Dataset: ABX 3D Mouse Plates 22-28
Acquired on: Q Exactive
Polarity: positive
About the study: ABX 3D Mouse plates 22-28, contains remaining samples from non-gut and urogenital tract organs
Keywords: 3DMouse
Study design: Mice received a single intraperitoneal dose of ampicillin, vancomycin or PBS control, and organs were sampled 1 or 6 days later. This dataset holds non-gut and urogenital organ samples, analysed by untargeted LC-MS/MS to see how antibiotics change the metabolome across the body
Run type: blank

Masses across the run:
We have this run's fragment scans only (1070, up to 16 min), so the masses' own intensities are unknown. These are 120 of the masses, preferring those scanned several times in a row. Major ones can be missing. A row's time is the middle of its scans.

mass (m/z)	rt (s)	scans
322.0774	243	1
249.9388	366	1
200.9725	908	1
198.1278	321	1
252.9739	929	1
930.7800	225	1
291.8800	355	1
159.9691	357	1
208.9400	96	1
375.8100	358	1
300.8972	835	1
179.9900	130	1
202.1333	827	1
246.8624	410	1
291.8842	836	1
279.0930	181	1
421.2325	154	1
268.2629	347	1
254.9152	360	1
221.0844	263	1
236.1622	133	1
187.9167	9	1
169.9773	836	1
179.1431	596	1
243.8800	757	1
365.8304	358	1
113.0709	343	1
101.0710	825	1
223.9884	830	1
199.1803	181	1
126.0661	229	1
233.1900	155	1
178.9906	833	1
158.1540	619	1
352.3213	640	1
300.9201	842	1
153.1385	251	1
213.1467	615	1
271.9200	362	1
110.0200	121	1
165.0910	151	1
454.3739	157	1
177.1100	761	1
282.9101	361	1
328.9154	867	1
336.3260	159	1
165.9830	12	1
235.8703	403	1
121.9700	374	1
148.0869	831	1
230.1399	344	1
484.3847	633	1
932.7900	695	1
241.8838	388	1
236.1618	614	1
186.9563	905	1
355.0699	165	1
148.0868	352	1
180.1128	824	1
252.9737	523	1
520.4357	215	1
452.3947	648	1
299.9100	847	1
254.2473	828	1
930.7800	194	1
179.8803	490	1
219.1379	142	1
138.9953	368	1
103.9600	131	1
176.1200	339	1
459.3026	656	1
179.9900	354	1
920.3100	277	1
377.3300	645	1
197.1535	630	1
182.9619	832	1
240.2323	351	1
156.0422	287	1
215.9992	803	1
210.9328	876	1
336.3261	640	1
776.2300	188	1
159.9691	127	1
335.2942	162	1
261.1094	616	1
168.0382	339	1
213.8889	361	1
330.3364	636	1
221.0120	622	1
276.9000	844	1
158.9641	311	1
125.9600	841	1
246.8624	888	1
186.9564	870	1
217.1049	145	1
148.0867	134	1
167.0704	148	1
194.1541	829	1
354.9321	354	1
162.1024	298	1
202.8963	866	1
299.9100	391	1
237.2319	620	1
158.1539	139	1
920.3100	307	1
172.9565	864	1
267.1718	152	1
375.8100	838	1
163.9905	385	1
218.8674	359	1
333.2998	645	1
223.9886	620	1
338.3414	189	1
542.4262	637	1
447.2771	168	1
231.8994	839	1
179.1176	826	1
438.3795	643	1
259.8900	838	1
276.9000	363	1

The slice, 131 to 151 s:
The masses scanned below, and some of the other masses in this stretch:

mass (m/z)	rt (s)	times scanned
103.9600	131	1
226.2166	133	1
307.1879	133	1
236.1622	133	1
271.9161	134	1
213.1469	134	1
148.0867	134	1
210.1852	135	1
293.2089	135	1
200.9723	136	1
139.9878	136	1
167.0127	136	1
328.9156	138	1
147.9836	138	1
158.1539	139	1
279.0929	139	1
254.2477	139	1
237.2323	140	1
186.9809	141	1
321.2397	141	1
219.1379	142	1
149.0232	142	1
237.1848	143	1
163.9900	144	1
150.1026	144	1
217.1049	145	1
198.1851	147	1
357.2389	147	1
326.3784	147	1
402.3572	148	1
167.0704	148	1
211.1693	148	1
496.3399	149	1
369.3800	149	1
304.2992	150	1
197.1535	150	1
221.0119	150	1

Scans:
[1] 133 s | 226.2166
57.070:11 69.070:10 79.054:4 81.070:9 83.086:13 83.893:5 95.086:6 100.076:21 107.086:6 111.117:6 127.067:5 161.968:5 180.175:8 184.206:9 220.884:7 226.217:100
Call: Fragments: 100.076 C5H10NO+, 83.086 C6H11+, 57.070 C4H9+. Composition C14H28NO+; not identified further. Confidence 0.99.

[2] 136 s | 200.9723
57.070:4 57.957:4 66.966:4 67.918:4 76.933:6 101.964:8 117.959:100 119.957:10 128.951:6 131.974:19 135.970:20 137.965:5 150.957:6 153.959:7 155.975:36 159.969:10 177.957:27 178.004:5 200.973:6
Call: Likely inorganic or metal-containing ion. Confidence 0.80.

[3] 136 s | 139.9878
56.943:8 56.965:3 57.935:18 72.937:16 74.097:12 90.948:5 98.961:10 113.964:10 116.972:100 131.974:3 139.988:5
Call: Likely inorganic or metal-containing ion. Confidence 0.80.

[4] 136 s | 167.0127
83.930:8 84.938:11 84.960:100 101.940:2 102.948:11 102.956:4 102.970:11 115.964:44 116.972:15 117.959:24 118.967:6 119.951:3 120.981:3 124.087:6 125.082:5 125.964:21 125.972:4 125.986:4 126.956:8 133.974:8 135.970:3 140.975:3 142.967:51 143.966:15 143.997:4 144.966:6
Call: Likely inorganic or metal-containing ion. Confidence 0.80.

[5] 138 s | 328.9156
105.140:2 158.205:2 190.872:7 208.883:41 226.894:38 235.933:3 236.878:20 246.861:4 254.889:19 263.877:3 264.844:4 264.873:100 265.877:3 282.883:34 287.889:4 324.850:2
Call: Likely inorganic or metal-containing ion. Confidence 0.80.

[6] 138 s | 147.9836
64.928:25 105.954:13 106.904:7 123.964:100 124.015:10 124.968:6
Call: Likely inorganic or metal-containing ion. Confidence 0.80.

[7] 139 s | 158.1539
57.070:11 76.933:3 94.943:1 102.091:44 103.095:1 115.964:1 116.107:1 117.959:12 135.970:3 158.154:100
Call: Peaks explained: 102.091 C5H12NO+, 57.070 C4H9+. Ion C9H20NO+, likely [M+H]+ of C9H19NO; structure open. Confidence 0.91.

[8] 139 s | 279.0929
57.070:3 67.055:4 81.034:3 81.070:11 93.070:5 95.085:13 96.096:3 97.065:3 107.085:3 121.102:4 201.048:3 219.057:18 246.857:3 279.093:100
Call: Composition C18H16OP+; not identified further.

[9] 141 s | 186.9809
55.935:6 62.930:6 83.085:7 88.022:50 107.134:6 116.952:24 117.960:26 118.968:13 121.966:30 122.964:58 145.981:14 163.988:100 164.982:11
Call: Likely inorganic or metal-containing ion. Confidence 0.80.

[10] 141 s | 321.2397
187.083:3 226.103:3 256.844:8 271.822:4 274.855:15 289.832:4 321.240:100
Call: Likely siloxane background ion. This scan alone may not settle the call. Confidence 0.91.

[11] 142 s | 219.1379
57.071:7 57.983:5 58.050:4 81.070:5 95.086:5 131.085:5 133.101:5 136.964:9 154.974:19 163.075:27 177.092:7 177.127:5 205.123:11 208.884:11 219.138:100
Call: Losses from the precursor: C2H2O to 177.127, C3H6 to 177.092, C4H8 to 163.075. Composition C14H19O2+; not identified further. This scan alone may not settle the call. Confidence 0.95.

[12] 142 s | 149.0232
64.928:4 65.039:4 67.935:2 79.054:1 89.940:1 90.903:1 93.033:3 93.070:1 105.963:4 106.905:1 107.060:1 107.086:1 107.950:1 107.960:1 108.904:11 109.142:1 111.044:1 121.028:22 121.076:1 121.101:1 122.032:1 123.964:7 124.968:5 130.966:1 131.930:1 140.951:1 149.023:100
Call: Losses from the precursor: CO to 121.028. Fragments: 121.028 C7H5O2+, 93.033 C6H5O+, 65.039 C5H5+. Composition C8H5O3+; not identified further.

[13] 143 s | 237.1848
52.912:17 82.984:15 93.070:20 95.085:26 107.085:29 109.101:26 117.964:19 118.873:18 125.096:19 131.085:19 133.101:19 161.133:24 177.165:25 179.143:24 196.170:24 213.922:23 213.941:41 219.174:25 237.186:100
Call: Losses from the precursor: H2O to 219.174. Fragments: 107.085 C8H11+, 95.085 C7H11+. Composition C15H25O2+; not identified further. Confidence 1.00.
Ranked candidates for C15H24O2 [M+H]+: 0.16 Capsidiol, C=C(C)C1CC=C2C(O)CC(O)C(C)C2(C)C1; 0.05 1,5,5-trimethyl-2-(3-oxobutyl)bicyclo[5.1.0]octan-3-one, CC(=O)CCC1C(=O)CC(C)(C)CC2CC21C; 0.04 CC(=O)CCC=C(C)CC1CC(C)(C)CC1=O; 0.75 other

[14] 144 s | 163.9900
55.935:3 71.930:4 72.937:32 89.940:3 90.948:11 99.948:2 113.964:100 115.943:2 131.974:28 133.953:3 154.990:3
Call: Likely inorganic or metal-containing ion. Confidence 0.80.

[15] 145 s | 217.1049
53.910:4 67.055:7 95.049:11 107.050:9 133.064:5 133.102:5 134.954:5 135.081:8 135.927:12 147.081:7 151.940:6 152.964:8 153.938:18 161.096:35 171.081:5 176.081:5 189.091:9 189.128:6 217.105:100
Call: Likely inorganic or metal-containing ion. This scan alone may not settle the call. Confidence 0.78.

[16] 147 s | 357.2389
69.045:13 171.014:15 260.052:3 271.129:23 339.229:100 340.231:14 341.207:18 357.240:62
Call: Losses from the precursor: H2O to 339.229. Tentative formulas, best first: C18H33N2O5+, score 0.51. The first would be C18H32N2O5 as [M+H]+. If C18H33N2O5+: fragments: 341.207 C17H29N2O5+, 339.229 C18H31N2O4+, 271.129 C12H19N2O5+. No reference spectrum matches.

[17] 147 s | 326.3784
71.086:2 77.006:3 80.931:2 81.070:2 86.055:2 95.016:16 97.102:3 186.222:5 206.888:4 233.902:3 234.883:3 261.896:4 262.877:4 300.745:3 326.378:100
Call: Composition C22H48N+; not identified further. This scan alone may not settle the call.

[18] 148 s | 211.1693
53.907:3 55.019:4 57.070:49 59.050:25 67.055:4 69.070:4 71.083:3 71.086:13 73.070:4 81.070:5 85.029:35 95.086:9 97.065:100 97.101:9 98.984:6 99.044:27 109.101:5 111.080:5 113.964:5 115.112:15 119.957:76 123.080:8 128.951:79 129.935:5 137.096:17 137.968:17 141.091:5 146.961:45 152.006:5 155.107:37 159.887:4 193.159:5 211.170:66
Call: Assigned ions: 155.107 C9H15O2+, 97.065 C6H9O+, 57.070 C4H9+. Ion C13H23O2+, likely [M+H]+ of C13H22O2; structure open. Confidence 0.94.

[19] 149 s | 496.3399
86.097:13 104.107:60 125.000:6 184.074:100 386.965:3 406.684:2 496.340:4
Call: Peaks explained: 184.074 C5H15NO4P+, 125.000 C2H6O4P+, 104.107 C5H14NO+, 86.097 C5H12N+. lysophosphatidylcholine; LPC 16:0; C24H50NO7P; [M+H]+. The spectrum gives chain length, not branching or attachment site.

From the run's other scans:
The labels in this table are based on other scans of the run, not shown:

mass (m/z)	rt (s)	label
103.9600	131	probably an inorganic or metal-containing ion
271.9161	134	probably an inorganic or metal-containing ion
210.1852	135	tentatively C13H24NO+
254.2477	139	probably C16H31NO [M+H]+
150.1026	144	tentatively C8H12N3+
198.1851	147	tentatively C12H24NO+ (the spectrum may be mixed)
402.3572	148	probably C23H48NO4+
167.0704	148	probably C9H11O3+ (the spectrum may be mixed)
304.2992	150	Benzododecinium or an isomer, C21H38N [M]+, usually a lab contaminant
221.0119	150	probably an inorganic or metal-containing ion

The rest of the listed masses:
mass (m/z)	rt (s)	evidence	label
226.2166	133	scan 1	C14H28NO+
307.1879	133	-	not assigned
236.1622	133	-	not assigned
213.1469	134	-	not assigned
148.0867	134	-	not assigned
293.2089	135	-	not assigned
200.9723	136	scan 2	probably an inorganic or metal-containing ion
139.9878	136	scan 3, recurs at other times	probably an inorganic or metal-containing ion (perhaps background, or a peak's tail)
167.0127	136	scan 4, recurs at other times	probably an inorganic or metal-containing ion (perhaps background, or a peak's tail)
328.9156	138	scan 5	probably an inorganic or metal-containing ion
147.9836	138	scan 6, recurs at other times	probably an inorganic or metal-containing ion (perhaps background, or a peak's tail)
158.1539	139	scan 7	probably C9H19NO [M+H]+
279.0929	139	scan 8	probably C18H16OP+
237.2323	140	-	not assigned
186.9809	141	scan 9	probably an inorganic or metal-containing ion
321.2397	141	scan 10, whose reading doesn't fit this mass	not assigned
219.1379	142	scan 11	probably C14H19O2+
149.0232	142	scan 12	probably C8H5O3+
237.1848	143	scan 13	C15H25O2+
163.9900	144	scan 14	probably an inorganic or metal-containing ion
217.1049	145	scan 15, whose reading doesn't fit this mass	not assigned
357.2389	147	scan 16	not assigned
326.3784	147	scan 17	probably C22H48N+
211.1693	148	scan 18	probably C13H22O2 [M+H]+
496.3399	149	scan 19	LPC 16:0, C24H50NO7P [M+H]+
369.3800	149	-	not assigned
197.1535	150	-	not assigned